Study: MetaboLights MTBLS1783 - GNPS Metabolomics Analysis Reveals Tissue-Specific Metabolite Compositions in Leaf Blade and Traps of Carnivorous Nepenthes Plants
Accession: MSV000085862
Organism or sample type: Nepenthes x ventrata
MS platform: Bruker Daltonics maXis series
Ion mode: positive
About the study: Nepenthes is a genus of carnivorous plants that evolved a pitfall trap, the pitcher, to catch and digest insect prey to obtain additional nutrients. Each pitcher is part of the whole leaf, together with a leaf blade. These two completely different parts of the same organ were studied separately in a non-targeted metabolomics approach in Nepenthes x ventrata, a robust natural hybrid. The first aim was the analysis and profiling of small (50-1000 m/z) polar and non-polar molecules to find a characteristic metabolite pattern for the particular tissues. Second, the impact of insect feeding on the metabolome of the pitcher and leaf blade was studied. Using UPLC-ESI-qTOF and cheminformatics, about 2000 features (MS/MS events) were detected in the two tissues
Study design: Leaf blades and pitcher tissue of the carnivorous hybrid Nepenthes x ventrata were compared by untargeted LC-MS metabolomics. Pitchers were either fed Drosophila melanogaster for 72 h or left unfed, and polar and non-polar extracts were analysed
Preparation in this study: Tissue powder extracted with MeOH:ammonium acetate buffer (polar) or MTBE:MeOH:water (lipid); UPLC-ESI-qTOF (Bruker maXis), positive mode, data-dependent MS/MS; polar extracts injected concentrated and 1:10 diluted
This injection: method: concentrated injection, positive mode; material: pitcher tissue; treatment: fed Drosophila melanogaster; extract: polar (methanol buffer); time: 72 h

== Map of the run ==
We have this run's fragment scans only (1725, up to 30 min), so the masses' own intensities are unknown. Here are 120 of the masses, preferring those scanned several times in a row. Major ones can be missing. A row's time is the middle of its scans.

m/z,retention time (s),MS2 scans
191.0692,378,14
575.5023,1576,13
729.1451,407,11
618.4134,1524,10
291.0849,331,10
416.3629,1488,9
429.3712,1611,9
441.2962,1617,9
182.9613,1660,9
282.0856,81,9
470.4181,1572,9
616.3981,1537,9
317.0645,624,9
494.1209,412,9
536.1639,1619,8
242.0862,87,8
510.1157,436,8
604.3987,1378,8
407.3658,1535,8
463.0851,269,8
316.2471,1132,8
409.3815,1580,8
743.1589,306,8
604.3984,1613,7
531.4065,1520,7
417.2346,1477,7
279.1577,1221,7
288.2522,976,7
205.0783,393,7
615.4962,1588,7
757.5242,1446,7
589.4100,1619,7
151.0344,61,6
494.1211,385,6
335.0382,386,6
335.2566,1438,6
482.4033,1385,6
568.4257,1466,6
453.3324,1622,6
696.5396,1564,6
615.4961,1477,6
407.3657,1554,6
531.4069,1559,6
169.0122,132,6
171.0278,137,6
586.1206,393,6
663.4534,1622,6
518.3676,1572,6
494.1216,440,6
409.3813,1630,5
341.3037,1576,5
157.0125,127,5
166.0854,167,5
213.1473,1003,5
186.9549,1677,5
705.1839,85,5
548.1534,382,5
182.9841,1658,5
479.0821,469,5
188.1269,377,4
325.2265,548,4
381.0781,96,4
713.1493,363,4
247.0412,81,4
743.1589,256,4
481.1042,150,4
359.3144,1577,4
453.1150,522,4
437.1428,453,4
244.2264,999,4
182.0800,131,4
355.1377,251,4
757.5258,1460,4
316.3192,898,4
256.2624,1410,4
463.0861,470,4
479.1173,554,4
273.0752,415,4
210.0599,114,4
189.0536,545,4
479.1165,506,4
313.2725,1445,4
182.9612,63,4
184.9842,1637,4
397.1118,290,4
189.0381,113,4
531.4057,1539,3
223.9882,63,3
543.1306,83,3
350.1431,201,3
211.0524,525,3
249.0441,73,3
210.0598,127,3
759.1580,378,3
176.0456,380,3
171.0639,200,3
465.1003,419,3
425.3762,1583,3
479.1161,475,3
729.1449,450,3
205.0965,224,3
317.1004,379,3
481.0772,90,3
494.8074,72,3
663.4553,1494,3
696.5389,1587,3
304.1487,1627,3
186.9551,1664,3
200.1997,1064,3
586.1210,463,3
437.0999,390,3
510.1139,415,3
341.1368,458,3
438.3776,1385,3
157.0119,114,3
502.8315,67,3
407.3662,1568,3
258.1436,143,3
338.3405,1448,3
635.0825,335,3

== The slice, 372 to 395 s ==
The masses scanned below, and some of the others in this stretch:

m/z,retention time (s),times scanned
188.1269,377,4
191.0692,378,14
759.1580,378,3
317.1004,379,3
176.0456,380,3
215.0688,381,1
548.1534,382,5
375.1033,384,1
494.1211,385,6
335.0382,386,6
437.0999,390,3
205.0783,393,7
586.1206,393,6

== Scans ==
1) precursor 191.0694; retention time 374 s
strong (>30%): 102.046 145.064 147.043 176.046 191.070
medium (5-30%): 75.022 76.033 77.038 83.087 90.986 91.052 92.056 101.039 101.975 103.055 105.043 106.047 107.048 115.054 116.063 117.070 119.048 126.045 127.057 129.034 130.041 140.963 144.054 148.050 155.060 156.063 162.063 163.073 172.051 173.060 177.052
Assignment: C11H11O3+; most likely C11H10O3 as [M+H]+. No structure assigned. A better scan would help confirm this.
Peak formulas, by exact mass:
m/z 77.038 C6H5+
m/z 102.046 C8H6+•
m/z 103.055 C8H7+ (loss of C3H4O3)
m/z 107.048 C7H7O+ (loss of C4H4O2)
m/z 115.054 C9H7+ (loss of C2H4O3)
m/z 117.070 C9H9+ (loss of C2H2O3)
m/z 119.048 C8H7O+ (loss of C3H4O2)
m/z 145.064 C10H9O+ (loss of CH2O2)
m/z 173.060 C11H9O2+ (loss of H2O)
m/z 176.046 C10H8O3+•
m/z 191.070 precursor

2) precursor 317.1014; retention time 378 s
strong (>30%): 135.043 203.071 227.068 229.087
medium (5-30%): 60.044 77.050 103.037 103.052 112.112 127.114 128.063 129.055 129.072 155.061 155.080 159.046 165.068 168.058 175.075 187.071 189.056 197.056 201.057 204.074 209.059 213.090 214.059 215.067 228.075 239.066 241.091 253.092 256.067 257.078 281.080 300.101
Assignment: Ion formula C17H17O6+; adduct and structure open. A better scan would help confirm this.

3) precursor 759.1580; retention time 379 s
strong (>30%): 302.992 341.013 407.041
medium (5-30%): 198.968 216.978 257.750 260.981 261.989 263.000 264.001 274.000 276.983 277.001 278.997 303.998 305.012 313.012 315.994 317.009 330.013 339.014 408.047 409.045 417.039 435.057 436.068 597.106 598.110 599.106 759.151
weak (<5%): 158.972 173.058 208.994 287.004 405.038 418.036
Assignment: Losses from the precursor: C6H10O5 to 597.106, C12H20O10 to 435.057. No confident formula. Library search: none.

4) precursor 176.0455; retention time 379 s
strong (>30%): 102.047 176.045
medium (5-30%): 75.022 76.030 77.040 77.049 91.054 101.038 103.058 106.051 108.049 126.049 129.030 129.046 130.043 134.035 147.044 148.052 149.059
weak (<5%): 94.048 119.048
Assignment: Losses from the precursor: CO to 148.052, C2H2O to 134.035, C2H2O3 to 102.047. Fragments with one fitting formula: 101.038 C8H5+. No confident formula. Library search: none.

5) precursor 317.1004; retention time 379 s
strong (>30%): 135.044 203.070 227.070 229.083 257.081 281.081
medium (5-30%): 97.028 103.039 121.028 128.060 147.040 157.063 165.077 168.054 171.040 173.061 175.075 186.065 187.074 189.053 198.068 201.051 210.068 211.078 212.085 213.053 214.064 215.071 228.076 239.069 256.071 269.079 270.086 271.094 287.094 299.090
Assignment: C17H17O6+; most likely C17H16O6 as [M+H]+. No structure assigned.
Peak formulas, by exact mass:
m/z 97.028 C5H5O2+
m/z 103.039 C4H7O3+
m/z 121.028 C7H5O2+
m/z 135.044 C8H7O2+
m/z 175.075 C11H11O2+
m/z 198.068 C13H10O2+•
m/z 203.070 C12H11O3+
m/z 210.068 C14H10O2+•
m/z 227.070 C14H11O3+ (loss of C3H6O3)
m/z 239.069 C15H11O3+ (loss of C2H6O3)
m/z 257.081 C15H13O4+ (loss of C2H4O2)
m/z 281.081 C17H13O4+ (loss of 2 H2O)
m/z 299.090 C17H15O5+ (loss of H2O)

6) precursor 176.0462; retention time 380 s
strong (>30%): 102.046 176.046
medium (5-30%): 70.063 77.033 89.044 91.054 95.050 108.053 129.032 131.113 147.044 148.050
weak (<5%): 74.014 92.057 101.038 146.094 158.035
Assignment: Losses from the precursor: C2H2O3 to 102.046. Fragments with one fitting formula: 101.038 C8H5+. No confident formula. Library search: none.

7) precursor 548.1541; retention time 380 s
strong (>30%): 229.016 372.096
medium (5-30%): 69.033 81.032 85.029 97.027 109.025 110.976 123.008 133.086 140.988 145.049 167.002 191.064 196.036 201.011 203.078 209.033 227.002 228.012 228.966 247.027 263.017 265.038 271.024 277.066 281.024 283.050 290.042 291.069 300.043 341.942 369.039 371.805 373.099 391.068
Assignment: Fragments with one fitting formula: 133.086 C6H13O3+, 69.033 C4H5O+. No confident formula. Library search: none.

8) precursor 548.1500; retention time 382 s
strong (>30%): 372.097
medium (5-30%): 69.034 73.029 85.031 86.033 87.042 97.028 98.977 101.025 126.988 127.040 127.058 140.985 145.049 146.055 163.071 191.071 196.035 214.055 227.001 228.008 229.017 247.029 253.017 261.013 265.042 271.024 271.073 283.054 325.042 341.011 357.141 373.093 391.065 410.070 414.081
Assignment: Fragments with one fitting formula: 97.028 C5H5O2+, 69.034 C4H5O+. No confident formula. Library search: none.

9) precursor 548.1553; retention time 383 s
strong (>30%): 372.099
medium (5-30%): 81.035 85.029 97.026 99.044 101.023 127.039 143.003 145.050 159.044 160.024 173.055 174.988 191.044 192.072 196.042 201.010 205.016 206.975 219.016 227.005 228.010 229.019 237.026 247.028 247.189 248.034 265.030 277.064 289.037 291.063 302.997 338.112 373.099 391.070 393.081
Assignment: Fragments with one fitting formula: 173.055 C6H9N2O4+, 145.050 C7H5N4+, 101.023 C4H5O3+. No confident formula. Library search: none.

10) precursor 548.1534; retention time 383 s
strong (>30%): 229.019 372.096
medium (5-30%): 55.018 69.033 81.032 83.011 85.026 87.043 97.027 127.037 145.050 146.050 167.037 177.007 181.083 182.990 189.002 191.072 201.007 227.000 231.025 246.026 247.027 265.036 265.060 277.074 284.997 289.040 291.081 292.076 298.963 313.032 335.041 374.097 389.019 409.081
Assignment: Fragments with one fitting formula: 87.043 C4H7O2+, 55.018 C3H3O+. No confident formula. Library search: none.

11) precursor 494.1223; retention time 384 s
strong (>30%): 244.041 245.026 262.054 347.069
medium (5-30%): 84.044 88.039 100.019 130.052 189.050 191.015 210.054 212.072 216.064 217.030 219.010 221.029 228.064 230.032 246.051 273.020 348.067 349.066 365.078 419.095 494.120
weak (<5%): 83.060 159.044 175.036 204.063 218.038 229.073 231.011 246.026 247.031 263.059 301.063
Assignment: C21H24N3O9S+; most likely C21H23N3O9S as [M+H]+. No structure assigned.
Peak formulas, by exact mass:
m/z 83.060 C4H7N2+
m/z 84.044 C4H6NO+
m/z 88.039 C3H6NO2+
m/z 130.052 C8H6N2+•
m/z 159.044 C10H7O2+
m/z 189.050 C6H9N2O5+
m/z 217.030 C3H9N2O9+
m/z 218.038 C10H8N3OS+
m/z 221.029 C7H9O8+
m/z 228.064 C5H14N3O5S+
m/z 229.073 C7H17O6S+
m/z 231.011 C12H7O3S+
m/z 245.026 C13H9O3S+
m/z 246.051 C11H8N3O4+
m/z 262.054 C9H12NO8+
m/z 273.020 C14H9O4S+
m/z 301.063 C15H13N2O3S+
m/z 347.069 C16H15N2O5S+
m/z 348.067 C20H14NO3S+
m/z 349.066 C15H13N2O8+
m/z 365.078 C16H17N2O6S+
m/z 419.095 C18H17N3O9+•
m/z 494.120 precursor
Candidates for C21H23N3O9S [M+H]+, with the chance of each:
0.50 CC1=C(SCC(NC(=O)CCC(N)C(=O)O)C(=O)NCC(=O)O)C(=O)c2c(O)cccc2C1=O
0.50 none of these

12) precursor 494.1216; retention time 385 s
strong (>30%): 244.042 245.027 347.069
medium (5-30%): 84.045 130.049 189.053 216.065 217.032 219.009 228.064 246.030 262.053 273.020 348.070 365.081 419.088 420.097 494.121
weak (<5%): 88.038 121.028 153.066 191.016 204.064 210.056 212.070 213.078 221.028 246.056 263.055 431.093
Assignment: [M+H]+ of C21H23N3O9S; a weak lead is CC1=C(SCC(NC(=O)CCC(N)C(=O)O)C(=O)NCC(=O)O)C(=O)c2c(O)cccc2C1=O or something close to it.
Peak formulas, by exact mass:
m/z 84.045 C4H6NO+
m/z 121.028 C7H5O2+
m/z 130.049 C5H8NO3+
m/z 191.016 C10H7O2S+
m/z 217.032 C12H9O2S+
m/z 219.009 C9H5N3O2S+•
m/z 228.064 C5H14N3O5S+
m/z 244.042 C13H10NO2S+
m/z 245.027 C13H9O3S+
m/z 262.053 C13H12NO3S+
m/z 273.020 C14H9O4S+
m/z 347.069 C16H15N2O5S+
m/z 365.081 C19H15N3O3S+•
m/z 419.088 C19H19N2O7S+ (loss of C2H5NO2)
m/z 494.121 precursor

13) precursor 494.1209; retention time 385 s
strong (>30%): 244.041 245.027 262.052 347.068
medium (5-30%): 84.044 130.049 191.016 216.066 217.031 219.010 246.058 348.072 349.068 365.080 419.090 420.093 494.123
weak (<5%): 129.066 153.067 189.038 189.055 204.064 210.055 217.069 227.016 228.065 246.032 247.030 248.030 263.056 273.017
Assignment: [M+H]+ of C21H23N3O9S; a weak lead is CC1=C(SCC(NC(=O)CCC(N)C(=O)O)C(=O)NCC(=O)O)C(=O)c2c(O)cccc2C1=O or something close to it. Likely class: Carboxylic acids and derivatives.
Peak formulas, by exact mass:
m/z 84.044 C4H6NO+
m/z 130.049 C5H8NO3+
m/z 189.038 C7H9O6+
m/z 189.055 C11H9O3+
m/z 191.016 C10H7O2S+
m/z 216.066 C12H10NO3+
m/z 217.031 C12H9O2S+
m/z 219.010 C11H7O3S+
m/z 227.016 C13H7O2S+
m/z 245.027 C13H9O3S+
m/z 246.058 C13H12NO2S+
m/z 262.052 C13H12NO3S+
m/z 347.068 C16H15N2O5S+
m/z 349.068 C12H17N2O8S+
m/z 365.080 C16H17N2O6S+
m/z 419.090 C19H19N2O7S+ (loss of C2H5NO2)
m/z 494.123 precursor

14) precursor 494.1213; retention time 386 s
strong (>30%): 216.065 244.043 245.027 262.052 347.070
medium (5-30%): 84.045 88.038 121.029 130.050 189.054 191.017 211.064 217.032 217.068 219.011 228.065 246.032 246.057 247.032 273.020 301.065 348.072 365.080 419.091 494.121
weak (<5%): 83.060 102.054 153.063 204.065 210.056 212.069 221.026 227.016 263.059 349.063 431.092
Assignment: [M+H]+ of C21H23N3O9S; a weak lead is CC1=C(SCC(NC(=O)CCC(N)C(=O)O)C(=O)NCC(=O)O)C(=O)c2c(O)cccc2C1=O or something close to it.
Peak formulas, by exact mass:
m/z 83.060 C4H7N2+
m/z 84.045 C4H6NO+
m/z 88.038 C3H6NO2+
m/z 121.029 C7H5O2+
m/z 130.050 C5H8NO3+
m/z 189.054 C11H9O3+
m/z 191.017 C6H7O7+
m/z 204.065 C11H10NO3+
m/z 217.032 C12H9O2S+
m/z 221.026 C11H9O3S+
m/z 227.016 C13H7O2S+
m/z 244.043 C13H10NO2S+
m/z 245.027 C13H9O3S+
m/z 262.052 C13H12NO3S+
m/z 273.020 C14H9O4S+
m/z 301.065 C11H13N2O8+
m/z 347.070 C16H15N2O5S+
m/z 365.080 C16H17N2O6S+
m/z 419.091 C19H19N2O7S+ (loss of C2H5NO2)
m/z 494.121 precursor

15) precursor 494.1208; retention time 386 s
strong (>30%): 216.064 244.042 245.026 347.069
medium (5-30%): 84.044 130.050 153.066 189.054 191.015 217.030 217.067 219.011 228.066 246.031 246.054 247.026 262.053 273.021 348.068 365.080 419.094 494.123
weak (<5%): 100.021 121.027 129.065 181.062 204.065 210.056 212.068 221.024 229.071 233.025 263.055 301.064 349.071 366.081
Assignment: [M+H]+ of C21H23N3O9S; a weak lead is CC1=C(SCC(NC(=O)CCC(N)C(=O)O)C(=O)NCC(=O)O)C(=O)c2c(O)cccc2C1=O or something close to it.
Peak formulas, by exact mass:
m/z 84.044 C4H6NO+
m/z 129.065 C5H9N2O2+
m/z 130.050 C5H8NO3+
m/z 153.066 C7H9N2O2+
m/z 189.054 C11H9O3+
m/z 204.065 C11H10NO3+
m/z 217.030 C3H9N2O9+
m/z 244.042 C13H10NO2S+
m/z 245.026 C13H9O3S+
m/z 262.053 C13H12NO3S+
m/z 273.021 C14H9O4S+
m/z 347.069 C16H15N2O5S+
m/z 348.068 C20H14NO3S+
m/z 365.080 C16H17N2O6S+
m/z 419.094 C18H17N3O9+•
m/z 494.123 precursor

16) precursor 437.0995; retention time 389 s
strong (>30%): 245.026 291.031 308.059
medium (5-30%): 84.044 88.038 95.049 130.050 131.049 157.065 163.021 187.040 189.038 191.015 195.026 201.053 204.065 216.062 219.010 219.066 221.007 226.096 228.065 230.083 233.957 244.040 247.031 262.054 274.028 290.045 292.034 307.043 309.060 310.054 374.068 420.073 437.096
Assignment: C19H21N2O8S+; most likely C19H20N2O8S as [M+H]+. No structure assigned.
Peak formulas, by exact mass:
m/z 84.044 C4H6NO+
m/z 95.049 C6H7O+
m/z 130.050 C5H8NO3+
m/z 131.049 C9H7O+
m/z 157.065 C11H9O+
m/z 163.021 C9H7OS+
m/z 191.015 C10H7O2S+
m/z 195.026 C13H7S+
m/z 201.053 C4H13N2O5S+
m/z 204.065 C11H10NO3+
m/z 216.062 C9H12O6+•
m/z 219.010 C11H7O3S+
m/z 228.065 C13H10NO3+
m/z 245.026 C13H9O3S+
m/z 262.054 C9H12NO8+
m/z 291.031 C14H11O5S+
m/z 307.043 C14H11O8+
m/z 308.059 C14H14NO5S+
m/z 374.068 C18H16NO6S+ (loss of CH5NO2)
m/z 420.073 C19H18NO8S+ (loss of NH3)
m/z 437.096 precursor
Candidates for C19H20N2O8S [M+H]+, with the chance of each:
0.13 CC1=C(SCC(NC(=O)CCC(N)C(=O)O)C(=O)O)C(=O)c2c(O)cccc2C1=O (in silico)
0.87 none of these

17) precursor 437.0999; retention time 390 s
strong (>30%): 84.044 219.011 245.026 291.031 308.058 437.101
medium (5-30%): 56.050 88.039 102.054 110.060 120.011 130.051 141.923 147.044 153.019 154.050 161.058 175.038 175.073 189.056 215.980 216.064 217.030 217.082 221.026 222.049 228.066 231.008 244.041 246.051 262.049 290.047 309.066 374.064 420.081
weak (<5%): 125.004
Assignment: C19H21N2O8S+; most likely C19H20N2O8S as [M+H]+. No structure assigned.
Peak formulas, by exact mass:
m/z 56.050 C3H6N+
m/z 84.044 C4H6NO+
m/z 88.039 C3H6NO2+
m/z 102.054 C4H8NO2+
m/z 110.060 C6H8NO+
m/z 120.011 C3H6NO2S+
m/z 130.051 C8H6N2+•
m/z 147.044 C9H7O2+
m/z 154.050 C7H8NO3+
m/z 161.058 C10H9O2+
m/z 175.038 C10H7O3+
m/z 215.980 C3H6NO8S+
m/z 217.030 C12H9O2S+
m/z 217.082 C8H13N2O5+
m/z 219.011 C11H7O3S+
m/z 221.026 C11H9O3S+
m/z 245.026 C13H9O3S+
m/z 290.047 C14H12NO4S+
m/z 291.031 C14H11O5S+
m/z 308.058 C14H14NO5S+
m/z 309.066 C14H15NO5S+•
m/z 437.101 precursor
Candidates for C19H20N2O8S [M+H]+, with the chance of each:
0.13 CC1=C(SCC(NC(=O)CCC(N)C(=O)O)C(=O)O)C(=O)c2c(O)cccc2C1=O (in silico)
0.87 none of these

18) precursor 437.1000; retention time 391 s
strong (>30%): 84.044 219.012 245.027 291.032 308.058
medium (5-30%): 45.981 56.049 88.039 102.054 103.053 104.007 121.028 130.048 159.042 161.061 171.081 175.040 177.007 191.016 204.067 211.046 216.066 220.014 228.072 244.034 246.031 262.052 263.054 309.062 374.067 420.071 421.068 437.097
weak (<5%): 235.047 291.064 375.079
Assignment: C19H21N2O8S+; most likely C19H20N2O8S as [M+H]+. No structure assigned. Likely class: Carboxylic acids and derivatives.
Peak formulas, by exact mass:
m/z 56.049 C3H6N+
m/z 84.044 C4H6NO+
m/z 88.039 C3H6NO2+
m/z 102.054 C4H8NO2+
m/z 103.053 C8H7+
m/z 121.028 C7H5O2+
m/z 171.081 C12H11O+
m/z 191.016 C10H7O2S+
m/z 204.067 C14H8N2+•
m/z 245.027 C13H9O3S+
m/z 262.052 C13H12NO3S+
m/z 291.032 C14H11O5S+
m/z 308.058 C14H14NO5S+
m/z 421.068 C18H17N2O8S+ (loss of CH4)
m/z 437.097 precursor
Candidates for C19H20N2O8S [M+H]+, with the chance of each:
0.13 CC1=C(SCC(NC(=O)CCC(N)C(=O)O)C(=O)O)C(=O)c2c(O)cccc2C1=O (in silico)
0.87 none of these

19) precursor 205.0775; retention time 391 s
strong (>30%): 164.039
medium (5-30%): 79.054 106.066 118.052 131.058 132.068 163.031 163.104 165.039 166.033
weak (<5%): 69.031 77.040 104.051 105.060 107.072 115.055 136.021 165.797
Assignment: C11H13N2S+; most likely C11H12N2S as [M+H]+. No structure assigned. A better scan would help confirm this.
Peak formulas, by exact mass:
m/z 79.054 C6H7+
m/z 106.066 C7H8N+ (loss of C4H5NS)
m/z 136.021 C7H6NS+ (loss of C4H7N)
m/z 164.039 C8H8N2S+•
Candidates for C11H12N2S [M+H]+, with the chance of each:
0.15 6-methyl-2-prop-2-enylsulfanyl-1H-benzimidazole, C=CCSc1nc2ccc(C)cc2[nH]1
0.85 none of these

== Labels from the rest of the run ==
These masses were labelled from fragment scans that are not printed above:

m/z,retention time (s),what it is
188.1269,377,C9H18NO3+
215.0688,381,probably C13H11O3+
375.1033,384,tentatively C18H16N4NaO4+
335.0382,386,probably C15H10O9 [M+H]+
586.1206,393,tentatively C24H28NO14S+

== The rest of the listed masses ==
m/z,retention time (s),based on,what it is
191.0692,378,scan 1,probably C11H10O3 [M+H]+
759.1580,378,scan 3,no label
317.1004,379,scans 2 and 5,probably C17H16O6 [M+H]+
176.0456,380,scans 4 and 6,no label
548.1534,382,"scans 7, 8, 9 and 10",no label
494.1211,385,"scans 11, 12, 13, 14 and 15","tentatively CC1=C(SCC(NC(=O)CCC(N)C(=O)O)C(=O)NCC(=O)O)C(=O)c2c(O)cccc2C1=O or an isomer, C21H23N3O9S [M+H]+"
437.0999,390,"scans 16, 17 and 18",probably C19H20N2O8S [M+H]+
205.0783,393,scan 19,probably C11H12N2S [M+H]+